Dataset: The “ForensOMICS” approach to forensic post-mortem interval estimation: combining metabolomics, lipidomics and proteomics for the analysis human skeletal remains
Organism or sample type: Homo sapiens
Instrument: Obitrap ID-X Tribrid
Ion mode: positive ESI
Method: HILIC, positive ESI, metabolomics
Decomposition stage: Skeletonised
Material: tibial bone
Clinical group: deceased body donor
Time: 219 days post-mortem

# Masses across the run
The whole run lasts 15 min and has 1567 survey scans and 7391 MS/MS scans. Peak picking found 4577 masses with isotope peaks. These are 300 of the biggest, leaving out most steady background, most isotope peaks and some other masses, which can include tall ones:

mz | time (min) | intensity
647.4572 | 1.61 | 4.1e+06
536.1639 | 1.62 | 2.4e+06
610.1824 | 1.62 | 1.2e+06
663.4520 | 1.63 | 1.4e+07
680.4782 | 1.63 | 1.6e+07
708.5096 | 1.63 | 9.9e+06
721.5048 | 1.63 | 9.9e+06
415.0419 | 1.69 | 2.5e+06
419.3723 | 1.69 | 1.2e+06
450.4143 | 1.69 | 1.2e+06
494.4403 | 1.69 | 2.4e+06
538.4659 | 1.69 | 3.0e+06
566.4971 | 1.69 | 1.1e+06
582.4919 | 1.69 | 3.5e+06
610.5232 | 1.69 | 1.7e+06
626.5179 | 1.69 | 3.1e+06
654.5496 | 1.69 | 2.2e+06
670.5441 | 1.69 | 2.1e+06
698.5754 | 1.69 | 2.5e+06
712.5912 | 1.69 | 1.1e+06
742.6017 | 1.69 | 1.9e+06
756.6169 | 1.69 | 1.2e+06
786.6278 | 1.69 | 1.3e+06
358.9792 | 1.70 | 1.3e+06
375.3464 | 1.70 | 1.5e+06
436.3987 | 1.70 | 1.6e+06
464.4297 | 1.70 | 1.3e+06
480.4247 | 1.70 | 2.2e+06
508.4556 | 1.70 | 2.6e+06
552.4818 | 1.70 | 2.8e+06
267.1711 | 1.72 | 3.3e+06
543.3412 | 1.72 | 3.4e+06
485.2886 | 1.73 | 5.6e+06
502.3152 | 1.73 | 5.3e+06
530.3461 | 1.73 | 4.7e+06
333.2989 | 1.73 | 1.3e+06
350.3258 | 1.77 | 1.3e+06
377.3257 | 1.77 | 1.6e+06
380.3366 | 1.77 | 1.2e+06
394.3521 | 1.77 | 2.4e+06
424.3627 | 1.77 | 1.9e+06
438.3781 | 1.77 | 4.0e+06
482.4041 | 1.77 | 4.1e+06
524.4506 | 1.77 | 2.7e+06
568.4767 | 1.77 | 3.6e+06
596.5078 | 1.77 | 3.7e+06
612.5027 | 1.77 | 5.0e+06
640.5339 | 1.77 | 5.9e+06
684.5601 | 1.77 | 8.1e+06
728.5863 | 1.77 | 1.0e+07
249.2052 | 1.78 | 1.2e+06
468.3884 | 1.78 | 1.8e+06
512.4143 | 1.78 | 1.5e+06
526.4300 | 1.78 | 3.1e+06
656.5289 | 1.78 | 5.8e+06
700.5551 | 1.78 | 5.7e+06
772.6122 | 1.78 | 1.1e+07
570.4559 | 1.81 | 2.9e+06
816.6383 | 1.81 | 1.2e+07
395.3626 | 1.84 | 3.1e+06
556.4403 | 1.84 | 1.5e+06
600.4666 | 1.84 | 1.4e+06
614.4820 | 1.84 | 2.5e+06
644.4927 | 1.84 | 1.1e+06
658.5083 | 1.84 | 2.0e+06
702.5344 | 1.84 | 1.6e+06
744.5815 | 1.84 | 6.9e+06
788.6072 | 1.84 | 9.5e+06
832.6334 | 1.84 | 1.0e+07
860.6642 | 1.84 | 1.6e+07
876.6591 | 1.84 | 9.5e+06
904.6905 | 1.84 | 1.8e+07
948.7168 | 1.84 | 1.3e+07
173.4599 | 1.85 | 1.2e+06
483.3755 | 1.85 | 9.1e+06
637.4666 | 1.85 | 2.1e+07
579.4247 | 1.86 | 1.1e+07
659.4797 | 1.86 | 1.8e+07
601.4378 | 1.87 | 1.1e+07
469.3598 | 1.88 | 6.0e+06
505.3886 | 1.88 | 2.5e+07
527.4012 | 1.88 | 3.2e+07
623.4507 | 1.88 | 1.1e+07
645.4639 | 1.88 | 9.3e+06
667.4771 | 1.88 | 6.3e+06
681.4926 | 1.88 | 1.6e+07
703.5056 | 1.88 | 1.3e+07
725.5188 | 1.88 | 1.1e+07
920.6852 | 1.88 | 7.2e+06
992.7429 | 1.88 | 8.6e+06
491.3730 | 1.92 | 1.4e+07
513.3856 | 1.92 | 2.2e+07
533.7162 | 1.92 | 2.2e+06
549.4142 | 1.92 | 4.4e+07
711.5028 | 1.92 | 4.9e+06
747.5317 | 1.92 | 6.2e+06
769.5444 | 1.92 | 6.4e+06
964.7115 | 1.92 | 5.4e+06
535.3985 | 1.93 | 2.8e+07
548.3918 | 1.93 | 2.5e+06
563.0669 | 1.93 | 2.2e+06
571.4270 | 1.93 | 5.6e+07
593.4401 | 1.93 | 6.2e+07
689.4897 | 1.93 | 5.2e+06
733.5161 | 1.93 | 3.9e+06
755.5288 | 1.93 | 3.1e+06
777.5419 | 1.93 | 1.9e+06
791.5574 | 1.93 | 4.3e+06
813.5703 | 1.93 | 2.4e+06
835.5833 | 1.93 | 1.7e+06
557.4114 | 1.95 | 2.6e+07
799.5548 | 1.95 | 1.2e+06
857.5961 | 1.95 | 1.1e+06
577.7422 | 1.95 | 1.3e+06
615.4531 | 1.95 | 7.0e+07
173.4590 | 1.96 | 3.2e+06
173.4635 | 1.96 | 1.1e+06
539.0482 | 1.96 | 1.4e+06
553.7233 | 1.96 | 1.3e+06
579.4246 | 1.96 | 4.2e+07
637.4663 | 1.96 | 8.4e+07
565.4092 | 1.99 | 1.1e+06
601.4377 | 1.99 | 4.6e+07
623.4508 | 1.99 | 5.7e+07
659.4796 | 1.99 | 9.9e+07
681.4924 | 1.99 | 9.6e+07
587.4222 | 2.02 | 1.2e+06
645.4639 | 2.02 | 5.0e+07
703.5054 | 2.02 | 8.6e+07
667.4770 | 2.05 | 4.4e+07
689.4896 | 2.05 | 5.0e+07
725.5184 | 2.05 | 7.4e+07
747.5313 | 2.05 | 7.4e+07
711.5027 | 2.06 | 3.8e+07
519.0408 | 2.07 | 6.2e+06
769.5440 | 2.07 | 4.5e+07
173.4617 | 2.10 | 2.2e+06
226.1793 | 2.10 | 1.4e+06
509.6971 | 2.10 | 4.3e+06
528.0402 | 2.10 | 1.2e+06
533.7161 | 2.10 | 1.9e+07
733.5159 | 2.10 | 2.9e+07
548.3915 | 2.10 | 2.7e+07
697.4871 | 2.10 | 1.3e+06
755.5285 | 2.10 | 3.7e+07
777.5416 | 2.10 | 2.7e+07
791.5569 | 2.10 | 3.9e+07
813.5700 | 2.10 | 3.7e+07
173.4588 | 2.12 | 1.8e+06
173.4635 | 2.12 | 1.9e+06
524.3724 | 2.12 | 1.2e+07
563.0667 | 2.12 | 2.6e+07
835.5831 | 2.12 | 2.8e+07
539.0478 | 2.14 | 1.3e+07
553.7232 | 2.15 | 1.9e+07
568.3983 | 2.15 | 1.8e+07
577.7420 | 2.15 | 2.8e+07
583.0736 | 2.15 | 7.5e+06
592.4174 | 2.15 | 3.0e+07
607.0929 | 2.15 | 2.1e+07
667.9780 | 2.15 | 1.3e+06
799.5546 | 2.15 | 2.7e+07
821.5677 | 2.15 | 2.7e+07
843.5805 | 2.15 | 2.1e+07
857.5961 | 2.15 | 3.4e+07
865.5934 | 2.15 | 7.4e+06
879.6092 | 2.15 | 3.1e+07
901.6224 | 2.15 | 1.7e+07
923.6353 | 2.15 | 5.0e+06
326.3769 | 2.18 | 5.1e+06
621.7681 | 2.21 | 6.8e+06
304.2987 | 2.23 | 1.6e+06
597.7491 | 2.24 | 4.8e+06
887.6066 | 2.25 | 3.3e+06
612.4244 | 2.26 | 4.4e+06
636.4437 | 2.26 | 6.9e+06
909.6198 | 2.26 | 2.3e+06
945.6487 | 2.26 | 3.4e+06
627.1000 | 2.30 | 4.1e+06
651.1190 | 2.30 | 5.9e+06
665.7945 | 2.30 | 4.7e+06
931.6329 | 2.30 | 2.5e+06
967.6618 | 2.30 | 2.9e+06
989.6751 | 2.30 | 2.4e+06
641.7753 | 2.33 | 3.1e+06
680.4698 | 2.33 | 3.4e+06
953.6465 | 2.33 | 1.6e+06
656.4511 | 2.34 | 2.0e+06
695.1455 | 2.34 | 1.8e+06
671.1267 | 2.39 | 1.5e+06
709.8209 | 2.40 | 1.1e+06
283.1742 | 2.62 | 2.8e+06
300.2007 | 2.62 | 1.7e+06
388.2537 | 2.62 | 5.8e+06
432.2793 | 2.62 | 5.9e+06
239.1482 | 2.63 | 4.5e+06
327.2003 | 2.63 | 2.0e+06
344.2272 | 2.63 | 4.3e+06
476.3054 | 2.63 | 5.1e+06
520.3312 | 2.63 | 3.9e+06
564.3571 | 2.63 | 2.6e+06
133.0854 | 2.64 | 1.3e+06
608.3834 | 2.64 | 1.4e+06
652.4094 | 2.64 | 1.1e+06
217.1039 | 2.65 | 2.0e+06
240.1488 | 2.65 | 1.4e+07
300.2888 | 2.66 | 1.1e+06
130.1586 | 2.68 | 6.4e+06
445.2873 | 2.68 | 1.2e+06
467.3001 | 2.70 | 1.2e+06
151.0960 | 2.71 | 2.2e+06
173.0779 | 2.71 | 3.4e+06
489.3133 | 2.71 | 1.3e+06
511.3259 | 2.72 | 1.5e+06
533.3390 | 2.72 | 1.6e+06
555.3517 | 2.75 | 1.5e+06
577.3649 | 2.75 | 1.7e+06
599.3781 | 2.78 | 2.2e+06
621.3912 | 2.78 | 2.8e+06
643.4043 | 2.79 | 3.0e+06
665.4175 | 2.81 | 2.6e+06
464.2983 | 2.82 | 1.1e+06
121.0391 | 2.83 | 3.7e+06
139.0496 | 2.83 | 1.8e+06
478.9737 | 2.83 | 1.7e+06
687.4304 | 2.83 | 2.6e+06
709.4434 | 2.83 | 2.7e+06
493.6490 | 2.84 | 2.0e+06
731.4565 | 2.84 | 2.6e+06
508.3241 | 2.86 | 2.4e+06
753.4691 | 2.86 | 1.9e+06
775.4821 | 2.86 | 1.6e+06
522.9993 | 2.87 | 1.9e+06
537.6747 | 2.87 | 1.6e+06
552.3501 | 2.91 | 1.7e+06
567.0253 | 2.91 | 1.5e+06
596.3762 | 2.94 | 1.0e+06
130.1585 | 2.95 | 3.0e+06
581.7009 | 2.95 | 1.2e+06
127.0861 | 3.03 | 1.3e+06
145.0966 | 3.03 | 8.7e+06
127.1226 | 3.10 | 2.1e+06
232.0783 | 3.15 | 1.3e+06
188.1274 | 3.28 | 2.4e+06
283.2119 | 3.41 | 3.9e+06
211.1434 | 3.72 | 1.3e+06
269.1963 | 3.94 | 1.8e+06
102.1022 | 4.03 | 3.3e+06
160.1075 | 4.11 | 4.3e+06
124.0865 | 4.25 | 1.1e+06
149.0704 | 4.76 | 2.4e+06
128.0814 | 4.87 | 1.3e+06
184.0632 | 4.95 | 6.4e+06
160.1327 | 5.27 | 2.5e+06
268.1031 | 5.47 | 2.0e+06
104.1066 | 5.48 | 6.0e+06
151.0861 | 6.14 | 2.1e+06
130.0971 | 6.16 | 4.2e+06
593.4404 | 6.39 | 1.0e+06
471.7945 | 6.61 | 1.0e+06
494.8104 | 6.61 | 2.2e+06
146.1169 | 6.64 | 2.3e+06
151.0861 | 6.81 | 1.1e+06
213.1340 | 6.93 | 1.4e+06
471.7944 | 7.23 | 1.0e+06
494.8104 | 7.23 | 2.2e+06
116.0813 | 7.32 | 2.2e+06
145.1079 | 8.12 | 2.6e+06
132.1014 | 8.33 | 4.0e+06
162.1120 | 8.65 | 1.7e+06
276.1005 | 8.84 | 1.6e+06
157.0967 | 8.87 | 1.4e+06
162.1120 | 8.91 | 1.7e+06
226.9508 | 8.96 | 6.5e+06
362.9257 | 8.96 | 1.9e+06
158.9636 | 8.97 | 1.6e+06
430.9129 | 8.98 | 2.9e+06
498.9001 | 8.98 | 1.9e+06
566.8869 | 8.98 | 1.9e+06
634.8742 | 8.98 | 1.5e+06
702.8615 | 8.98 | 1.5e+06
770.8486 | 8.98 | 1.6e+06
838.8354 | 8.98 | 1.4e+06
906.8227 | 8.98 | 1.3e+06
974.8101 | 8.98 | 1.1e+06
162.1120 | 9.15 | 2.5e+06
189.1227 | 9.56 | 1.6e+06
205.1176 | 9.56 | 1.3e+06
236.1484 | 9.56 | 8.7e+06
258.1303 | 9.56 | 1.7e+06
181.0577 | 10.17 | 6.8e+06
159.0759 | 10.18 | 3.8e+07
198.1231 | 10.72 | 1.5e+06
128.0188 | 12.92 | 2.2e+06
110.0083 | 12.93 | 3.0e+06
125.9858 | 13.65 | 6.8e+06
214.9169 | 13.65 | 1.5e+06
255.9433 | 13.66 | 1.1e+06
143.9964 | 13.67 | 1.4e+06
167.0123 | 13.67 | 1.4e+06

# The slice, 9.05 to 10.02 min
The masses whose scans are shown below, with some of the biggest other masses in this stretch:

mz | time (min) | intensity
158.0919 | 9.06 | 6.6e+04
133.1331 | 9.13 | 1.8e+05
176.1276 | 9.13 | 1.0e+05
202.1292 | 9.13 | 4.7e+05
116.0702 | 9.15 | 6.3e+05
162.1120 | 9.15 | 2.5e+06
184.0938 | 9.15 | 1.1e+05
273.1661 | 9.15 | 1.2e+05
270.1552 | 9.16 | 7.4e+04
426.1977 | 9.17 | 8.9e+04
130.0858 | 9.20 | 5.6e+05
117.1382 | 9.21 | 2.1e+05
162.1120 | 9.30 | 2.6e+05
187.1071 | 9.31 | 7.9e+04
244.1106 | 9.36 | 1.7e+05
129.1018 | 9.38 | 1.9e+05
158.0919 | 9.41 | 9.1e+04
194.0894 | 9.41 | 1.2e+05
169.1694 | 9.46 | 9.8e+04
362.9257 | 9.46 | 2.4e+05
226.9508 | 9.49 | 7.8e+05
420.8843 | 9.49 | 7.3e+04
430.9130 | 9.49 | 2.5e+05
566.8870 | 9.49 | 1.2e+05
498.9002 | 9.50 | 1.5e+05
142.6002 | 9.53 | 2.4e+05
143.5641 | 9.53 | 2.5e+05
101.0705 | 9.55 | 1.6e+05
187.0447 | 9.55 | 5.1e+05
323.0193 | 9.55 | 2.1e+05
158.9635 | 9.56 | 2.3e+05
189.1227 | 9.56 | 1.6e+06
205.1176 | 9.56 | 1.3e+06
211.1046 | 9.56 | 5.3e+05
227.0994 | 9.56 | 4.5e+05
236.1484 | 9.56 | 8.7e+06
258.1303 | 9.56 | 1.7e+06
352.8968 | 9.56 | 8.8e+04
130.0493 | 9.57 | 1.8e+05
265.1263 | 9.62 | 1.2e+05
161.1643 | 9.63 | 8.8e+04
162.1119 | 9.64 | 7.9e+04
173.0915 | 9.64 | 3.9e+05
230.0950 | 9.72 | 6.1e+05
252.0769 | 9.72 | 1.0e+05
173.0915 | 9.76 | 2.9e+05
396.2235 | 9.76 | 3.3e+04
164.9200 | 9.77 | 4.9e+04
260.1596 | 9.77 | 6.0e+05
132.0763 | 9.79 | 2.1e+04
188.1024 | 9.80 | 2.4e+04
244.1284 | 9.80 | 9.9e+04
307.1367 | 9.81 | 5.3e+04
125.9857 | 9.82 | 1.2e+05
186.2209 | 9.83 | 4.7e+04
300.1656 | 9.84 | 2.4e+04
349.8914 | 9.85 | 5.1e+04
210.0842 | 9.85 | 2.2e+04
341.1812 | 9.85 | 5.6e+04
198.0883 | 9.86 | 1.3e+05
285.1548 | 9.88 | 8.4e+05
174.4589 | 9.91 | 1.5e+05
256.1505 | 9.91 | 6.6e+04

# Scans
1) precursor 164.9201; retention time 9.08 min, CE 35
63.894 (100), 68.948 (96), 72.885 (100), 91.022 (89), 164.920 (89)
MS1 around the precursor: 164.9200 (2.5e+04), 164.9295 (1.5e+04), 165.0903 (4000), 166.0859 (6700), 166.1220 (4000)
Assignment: Likely inorganic or metal-containing ion.

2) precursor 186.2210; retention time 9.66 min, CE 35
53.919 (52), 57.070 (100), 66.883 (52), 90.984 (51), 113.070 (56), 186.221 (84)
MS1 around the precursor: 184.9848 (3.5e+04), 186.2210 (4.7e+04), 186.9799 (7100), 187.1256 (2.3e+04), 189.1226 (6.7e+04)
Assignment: The ion is C12H28N+. Much of the strong signal is not assigned to this ion.

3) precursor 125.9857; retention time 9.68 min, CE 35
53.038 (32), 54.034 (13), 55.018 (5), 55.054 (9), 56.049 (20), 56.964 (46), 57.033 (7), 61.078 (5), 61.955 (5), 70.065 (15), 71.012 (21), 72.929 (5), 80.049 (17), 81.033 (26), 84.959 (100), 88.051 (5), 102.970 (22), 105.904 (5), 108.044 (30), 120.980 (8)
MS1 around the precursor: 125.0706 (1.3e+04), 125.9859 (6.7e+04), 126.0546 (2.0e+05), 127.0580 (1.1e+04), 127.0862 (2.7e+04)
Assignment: Unknown. The spectrum may be mixed.

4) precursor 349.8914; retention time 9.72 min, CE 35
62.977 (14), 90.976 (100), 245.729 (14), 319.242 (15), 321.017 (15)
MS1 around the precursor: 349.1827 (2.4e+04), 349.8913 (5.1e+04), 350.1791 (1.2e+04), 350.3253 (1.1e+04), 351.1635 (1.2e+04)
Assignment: Likely inorganic or metal-containing ion.

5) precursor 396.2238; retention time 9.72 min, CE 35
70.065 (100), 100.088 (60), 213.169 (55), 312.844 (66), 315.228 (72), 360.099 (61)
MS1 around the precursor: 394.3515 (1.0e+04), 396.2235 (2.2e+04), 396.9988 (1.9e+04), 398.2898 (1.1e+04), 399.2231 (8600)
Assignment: C18H30N5O5+; most likely C18H29N5O5 as [M+H]+. No structure assigned. Likely class: Carboxylic acids and derivatives. A better scan would help confirm this.
Annotated peaks:
- 70.065 C4H8N+
- 213.169 C10H21N4O+
Chance of each structure for C18H29N5O5 [M+H]+:
- 0.12 NCC(=O)N1CCCC1C(=O)N1CC(O)CC1C(=O)NCC(=O)N1CCCC1 (in silico)
- 0.88 other

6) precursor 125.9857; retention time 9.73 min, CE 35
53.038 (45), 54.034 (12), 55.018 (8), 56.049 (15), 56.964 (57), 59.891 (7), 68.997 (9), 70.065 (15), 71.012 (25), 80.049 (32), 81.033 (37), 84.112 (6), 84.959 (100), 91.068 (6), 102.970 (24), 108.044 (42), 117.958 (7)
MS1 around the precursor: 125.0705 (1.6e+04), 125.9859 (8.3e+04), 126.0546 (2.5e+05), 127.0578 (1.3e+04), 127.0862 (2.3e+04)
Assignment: Unassigned. The spectrum may be mixed.

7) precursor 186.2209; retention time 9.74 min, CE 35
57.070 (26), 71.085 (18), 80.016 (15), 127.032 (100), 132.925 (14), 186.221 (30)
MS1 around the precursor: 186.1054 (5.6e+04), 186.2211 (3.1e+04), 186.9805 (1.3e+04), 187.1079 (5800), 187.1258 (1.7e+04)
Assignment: The ion is C12H28N+. Much of the strong signal is not assigned to this ion. The spectrum may be mixed.

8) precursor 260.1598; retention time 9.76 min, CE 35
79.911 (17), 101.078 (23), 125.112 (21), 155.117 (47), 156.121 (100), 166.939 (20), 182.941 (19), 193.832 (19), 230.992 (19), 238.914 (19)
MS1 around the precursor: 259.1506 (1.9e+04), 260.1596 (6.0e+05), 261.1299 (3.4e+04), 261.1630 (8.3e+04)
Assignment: Best ion formula, uncertain: C11H22N3O4+. A better scan would help confirm this. Much of the strong signal is not assigned to this ion.

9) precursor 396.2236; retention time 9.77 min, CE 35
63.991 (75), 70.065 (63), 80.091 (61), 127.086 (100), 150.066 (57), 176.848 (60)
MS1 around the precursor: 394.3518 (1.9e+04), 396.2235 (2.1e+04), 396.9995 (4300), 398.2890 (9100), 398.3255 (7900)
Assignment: C18H30N5O5+; most likely C18H29N5O5 as [M+H]+. No structure assigned. Likely class: Carboxylic acids and derivatives. A better scan would help confirm this.
Annotated peaks:
- 70.065 C4H8N+
- 127.086 C6H11N2O+
- 150.066 C7H8N3O+
Chance of each structure for C18H29N5O5 [M+H]+:
- 0.12 NCC(=O)N1CCCC1C(=O)N1CC(O)CC1C(=O)NCC(=O)N1CCCC1 (in silico)
- 0.88 other

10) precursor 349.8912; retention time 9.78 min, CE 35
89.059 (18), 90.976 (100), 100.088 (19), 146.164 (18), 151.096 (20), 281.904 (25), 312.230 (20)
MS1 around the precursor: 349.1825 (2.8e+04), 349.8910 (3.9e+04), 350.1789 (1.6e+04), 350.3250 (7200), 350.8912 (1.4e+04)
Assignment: No annotation.

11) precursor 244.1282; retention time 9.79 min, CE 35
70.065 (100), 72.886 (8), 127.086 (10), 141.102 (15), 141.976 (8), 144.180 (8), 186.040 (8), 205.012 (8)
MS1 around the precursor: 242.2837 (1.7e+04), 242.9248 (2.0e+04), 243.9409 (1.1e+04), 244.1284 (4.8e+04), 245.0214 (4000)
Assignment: C10H18N3O4+; most likely C10H17N3O4 as [M+H]+. No structure assigned.
Annotated peaks:
- 70.065 C4H8N+
- 127.086 C6H11N2O+
- 141.102 C7H13N2O+
Chance of each structure for C10H17N3O4 [M+H]+:
- 0.21 Gly-Pro-Ala, CC(NC(=O)C1CCCN1C(=O)CN)C(=O)O
- 0.05 Pro-Ala-Gly, CC(NC(=O)C1CCCN1)C(=O)NCC(=O)O
- 0.74 other

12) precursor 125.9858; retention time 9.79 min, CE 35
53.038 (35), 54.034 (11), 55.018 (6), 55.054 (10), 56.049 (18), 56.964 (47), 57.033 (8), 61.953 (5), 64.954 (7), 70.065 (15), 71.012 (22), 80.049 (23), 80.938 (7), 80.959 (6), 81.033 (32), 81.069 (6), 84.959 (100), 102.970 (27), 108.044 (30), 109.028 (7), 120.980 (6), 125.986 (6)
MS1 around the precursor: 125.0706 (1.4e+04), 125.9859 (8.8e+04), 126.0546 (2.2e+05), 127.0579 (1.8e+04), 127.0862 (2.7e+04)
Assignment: Not annotated. The spectrum may be mixed.

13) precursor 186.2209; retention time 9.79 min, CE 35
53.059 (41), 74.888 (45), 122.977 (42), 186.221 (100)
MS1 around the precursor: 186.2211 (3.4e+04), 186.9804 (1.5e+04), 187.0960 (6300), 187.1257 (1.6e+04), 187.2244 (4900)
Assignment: Best ion formula, uncertain: C12H28N+.

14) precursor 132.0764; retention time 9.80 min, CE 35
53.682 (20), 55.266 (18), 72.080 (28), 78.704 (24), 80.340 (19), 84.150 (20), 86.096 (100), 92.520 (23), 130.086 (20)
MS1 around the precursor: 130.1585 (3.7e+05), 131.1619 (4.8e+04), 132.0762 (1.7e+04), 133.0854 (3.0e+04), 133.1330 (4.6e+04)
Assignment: Best ion formula, uncertain: C4H10N3O2+. Much of the strong signal is not assigned to this ion. The spectrum may be mixed.

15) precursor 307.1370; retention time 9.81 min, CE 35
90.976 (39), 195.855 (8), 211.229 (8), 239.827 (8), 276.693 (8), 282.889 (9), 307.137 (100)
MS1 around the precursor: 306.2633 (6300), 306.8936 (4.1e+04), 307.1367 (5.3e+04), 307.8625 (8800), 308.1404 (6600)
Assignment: Best ion formula, uncertain: C12H20N4NaO4+. A better scan would help confirm this.

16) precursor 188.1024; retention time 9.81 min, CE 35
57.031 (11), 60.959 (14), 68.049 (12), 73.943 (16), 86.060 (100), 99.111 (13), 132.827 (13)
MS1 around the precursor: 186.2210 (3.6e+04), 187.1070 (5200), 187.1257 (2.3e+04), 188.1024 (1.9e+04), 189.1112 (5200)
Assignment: C7H14N3O3+; most likely C7H13N3O3 as [M+H]+. No structure assigned. Likely class: Carboxylic acids and derivatives.
Annotated peaks:
- 68.049 C4H6N+
- 86.060 C4H8NO+

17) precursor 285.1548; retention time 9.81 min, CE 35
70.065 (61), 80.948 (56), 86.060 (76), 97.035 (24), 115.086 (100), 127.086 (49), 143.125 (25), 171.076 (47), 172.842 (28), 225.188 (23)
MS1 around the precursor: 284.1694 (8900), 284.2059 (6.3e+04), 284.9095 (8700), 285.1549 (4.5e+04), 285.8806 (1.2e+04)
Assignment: C12H21N4O4+; most likely C12H20N4O4 as [M+H]+. No structure assigned. Likely class: Carboxylic acids and derivatives.
Annotated peaks:
- 70.065 C4H8N+
- 86.060 C4H8NO+
- 115.086 C5H11N2O+
- 127.086 C6H11N2O+
- 171.076 C7H11N2O3+
Chance of each structure for C12H20N4O4 [M+H]+:
- 0.21 NC(=O)C1CCCN1C(=O)CNC(=O)C1CC(O)CN1 (in silico)
- 0.79 other

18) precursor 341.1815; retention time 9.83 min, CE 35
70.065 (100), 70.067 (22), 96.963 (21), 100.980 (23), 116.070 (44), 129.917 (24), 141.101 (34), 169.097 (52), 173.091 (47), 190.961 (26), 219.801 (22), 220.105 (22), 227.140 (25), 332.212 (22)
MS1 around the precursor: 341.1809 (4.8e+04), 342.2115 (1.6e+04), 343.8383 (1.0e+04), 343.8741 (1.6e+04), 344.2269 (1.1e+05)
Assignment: C15H25N4O5+; most likely C15H24N4O5 as [M+H]+. No structure assigned. Likely class: Polypeptides. A better scan would help confirm this.
Annotated peaks:
- 70.065 C4H8N+
- 116.070 C5H10NO2+
- 141.101 C7H13N2O+
- 169.097 C8H13N2O2+
- 173.091 C7H13N2O3+
- 227.140 C14H17N3+•
Chance of each structure for C15H24N4O5 [M+H]+:
- 0.21 CC(NC(=O)C1CCCN1)C(=O)NCC(=O)N1CCCC1C(=O)O (in silico)
- 0.79 other

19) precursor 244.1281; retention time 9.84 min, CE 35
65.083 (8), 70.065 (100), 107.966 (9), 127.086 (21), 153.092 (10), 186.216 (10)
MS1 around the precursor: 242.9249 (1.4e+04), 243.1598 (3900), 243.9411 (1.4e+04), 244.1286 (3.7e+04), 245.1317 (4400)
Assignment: Best ion formula, uncertain: C10H18N3O4+.
Annotated peaks:
- 70.065 C4H8N+
- 127.086 C6H11N2O+
Chance of each structure for C10H17N3O4 [M+H]+:
- 0.15 Gly-Pro-Ala, CC(NC(=O)C1CCCN1C(=O)CN)C(=O)O
- 0.85 other

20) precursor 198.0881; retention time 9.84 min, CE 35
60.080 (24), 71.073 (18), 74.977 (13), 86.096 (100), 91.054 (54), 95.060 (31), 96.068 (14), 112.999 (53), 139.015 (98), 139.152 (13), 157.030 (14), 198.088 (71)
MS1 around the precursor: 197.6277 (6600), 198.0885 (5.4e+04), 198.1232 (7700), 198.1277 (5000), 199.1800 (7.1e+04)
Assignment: The ion is C6H17NO4P+.
Annotated peaks:
- 60.080 C3H10N+
- 86.096 C5H12N+
- 112.999 CH6O4P+ (C5H11N lost)
- 139.015 C3H8O4P+ (C3H9N lost)
- 198.088 precursor

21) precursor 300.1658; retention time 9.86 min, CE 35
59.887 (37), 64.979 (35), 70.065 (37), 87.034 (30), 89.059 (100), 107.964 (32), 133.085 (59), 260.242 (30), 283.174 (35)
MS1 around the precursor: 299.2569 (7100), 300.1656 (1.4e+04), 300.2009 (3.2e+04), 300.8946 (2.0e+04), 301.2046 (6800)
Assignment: The ion is C12H22N5O4+. A better scan would help confirm this. Much of the strong signal is not assigned to this ion. The spectrum may be mixed.

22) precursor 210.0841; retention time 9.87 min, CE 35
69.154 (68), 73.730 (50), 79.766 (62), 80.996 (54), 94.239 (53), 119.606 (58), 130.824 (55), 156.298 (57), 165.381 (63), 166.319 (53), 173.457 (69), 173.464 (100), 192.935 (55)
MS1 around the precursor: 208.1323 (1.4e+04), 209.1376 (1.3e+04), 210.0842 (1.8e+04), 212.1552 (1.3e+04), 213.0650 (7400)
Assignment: The ion is C7H13N3NaO3+. Another ion of the same compound would help confirm this. Much of the strong signal is not assigned to this ion.

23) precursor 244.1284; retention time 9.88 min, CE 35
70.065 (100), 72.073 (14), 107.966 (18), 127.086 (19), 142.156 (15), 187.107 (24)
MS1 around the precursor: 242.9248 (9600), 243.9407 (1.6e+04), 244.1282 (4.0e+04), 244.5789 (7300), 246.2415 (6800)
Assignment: C10H18N3O4+; most likely C10H17N3O4 as [M+H]+. No structure assigned.
Annotated peaks:
- 70.065 C4H8N+
- 127.086 C6H11N2O+
- 187.107 C8H15N2O3+ (C2H3NO lost)
Chance of each structure for C10H17N3O4 [M+H]+:
- 0.21 Gly-Pro-Ala, CC(NC(=O)C1CCCN1C(=O)CN)C(=O)O
- 0.05 Pro-Ala-Gly, CC(NC(=O)C1CCCN1)C(=O)NCC(=O)O
- 0.74 other

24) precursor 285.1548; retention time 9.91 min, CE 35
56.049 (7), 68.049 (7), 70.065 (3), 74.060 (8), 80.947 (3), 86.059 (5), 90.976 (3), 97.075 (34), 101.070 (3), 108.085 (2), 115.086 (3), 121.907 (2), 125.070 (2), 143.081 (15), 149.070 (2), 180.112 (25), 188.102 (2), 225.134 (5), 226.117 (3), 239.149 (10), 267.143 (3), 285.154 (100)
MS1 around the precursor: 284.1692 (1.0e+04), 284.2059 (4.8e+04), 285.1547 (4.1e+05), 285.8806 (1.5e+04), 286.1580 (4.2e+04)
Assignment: C12H21N4O4+; most likely C12H20N4O4 as [M+H]+. No structure assigned. Likely class: Carboxylic acids and derivatives.
Annotated peaks:
- 56.049 C3H6N+
- 68.049 C4H6N+
- 70.065 C4H8N+
- 74.060 C3H8NO+
- 86.059 C4H8NO+
- 97.075 C5H9N2+
- 101.070 C4H9N2O+
- 115.086 C5H11N2O+
- 125.070 C6H9N2O+
- 143.081 C6H11N2O2+
- 149.070 C8H9N2O+
- 180.112 C9H14N3O+
- 188.102 C7H14N3O3+ (C5H7NO lost)
- 225.134 C10H17N4O2+ (C2H4O2 lost)
- 226.117 C10H16N3O3+ (C2H5NO lost)
- 239.149 C11H19N4O2+ (CH2O2 lost)
- 267.143 C12H19N4O3+ (H2O lost)
- 285.154 precursor

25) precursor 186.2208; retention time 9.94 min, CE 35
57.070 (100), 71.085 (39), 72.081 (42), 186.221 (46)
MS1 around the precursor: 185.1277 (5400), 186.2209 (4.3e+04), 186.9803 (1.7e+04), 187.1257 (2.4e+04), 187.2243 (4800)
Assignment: The ion is C12H28N+. Likely class: Organonitrogen compounds.
Annotated peaks:
- 57.070 C4H9+
- 71.085 C5H11+
- 72.081 C4H10N+
- 186.221 precursor

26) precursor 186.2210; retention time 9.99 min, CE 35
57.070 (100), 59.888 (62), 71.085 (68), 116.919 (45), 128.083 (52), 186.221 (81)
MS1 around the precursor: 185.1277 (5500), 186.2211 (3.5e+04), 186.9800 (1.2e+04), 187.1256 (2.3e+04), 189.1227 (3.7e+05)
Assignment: The ion is C12H28N+. Likely class: Organonitrogen compounds.
Annotated peaks:
- 57.070 C4H9+
- 71.085 C5H11+
- 186.221 precursor

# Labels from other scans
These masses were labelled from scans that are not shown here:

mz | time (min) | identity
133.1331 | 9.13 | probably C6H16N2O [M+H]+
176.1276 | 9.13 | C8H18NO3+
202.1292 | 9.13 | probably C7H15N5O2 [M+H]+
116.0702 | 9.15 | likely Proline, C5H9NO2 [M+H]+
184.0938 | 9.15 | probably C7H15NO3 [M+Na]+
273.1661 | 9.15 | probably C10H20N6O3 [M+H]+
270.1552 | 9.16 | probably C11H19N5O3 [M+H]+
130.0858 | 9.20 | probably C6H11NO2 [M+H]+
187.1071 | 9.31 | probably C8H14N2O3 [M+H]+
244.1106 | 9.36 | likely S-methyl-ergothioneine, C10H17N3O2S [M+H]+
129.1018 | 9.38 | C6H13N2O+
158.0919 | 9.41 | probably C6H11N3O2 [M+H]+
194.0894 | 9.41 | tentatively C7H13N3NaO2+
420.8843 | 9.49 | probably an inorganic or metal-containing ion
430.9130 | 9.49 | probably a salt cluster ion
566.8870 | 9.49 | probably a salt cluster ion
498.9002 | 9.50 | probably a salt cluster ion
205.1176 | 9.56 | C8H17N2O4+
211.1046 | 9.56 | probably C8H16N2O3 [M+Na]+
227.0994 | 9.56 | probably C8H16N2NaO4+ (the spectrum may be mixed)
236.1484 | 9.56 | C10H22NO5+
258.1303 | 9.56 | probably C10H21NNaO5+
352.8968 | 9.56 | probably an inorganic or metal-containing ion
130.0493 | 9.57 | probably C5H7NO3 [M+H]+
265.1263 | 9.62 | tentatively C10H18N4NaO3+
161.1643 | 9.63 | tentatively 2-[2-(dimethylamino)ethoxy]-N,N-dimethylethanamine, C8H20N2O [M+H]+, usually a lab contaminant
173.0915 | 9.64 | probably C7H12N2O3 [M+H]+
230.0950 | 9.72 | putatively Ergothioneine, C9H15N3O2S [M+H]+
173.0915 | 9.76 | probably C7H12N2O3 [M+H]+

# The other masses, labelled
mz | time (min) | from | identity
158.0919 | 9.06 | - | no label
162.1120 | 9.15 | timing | probably [M+H]+ of the molecule that gives 184.0938 (C7H15NO3)
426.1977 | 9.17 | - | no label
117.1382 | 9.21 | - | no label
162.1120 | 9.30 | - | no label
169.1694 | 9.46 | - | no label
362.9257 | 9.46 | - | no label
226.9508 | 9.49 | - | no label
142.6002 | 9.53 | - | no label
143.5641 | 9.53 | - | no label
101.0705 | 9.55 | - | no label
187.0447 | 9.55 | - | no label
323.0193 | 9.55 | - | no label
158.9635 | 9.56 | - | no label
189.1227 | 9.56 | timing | probably [M+H]+ of the molecule that gives 211.1046 (C8H16N2O3)
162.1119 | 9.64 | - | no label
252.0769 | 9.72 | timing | probably [M+Na]+ of the molecule that gives 230.0950 (putatively Ergothioneine)
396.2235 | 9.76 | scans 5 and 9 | probably C18H29N5O5 [M+H]+
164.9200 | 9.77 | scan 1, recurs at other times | probably an inorganic or metal-containing ion (perhaps background, or a peak's tail)
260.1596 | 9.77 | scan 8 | tentatively C11H22N3O4+ (the spectrum may be mixed)
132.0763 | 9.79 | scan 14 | tentatively C4H10N3O2+ (the spectrum may be mixed)
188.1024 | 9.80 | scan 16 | probably C7H13N3O3 [M+H]+
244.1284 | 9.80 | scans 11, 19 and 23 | probably C10H17N3O4 [M+H]+
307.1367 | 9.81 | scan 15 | tentatively C12H20N4NaO4+
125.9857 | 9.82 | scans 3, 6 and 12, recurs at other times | no label (perhaps background, or a peak's tail)
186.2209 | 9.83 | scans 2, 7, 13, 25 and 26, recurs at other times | probably C12H28N+ (the spectrum may be mixed) (perhaps background, or a peak's tail)
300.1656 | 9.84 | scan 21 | probably C12H22N5O4+ (the spectrum may be mixed)
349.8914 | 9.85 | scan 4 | probably an inorganic or metal-containing ion
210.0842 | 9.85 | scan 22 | probably C7H13N3NaO3+ (the spectrum may be mixed)
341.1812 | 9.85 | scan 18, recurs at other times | probably C15H24N4O5 [M+H]+ (perhaps background, or a peak's tail)
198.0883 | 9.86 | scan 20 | C6H17NO4P+
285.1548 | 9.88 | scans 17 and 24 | probably C12H20N4O4 [M+H]+
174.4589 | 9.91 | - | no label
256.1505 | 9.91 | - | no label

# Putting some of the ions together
- At 9.15 min, 2 masses probably come from one molecule, C7H15NO3: 184.0938 [M+Na]+ and 162.1120 [M+H]+.
- At 9.56 min, 2 masses probably come from one molecule, C8H16N2O3: 211.1046 [M+Na]+ and 189.1227 [M+H]+.
- At 9.72 min, 2 masses probably come from one molecule, putatively Ergothioneine (C9H15N3O2S): 230.0950 [M+H]+ and 252.0769 [M+Na]+.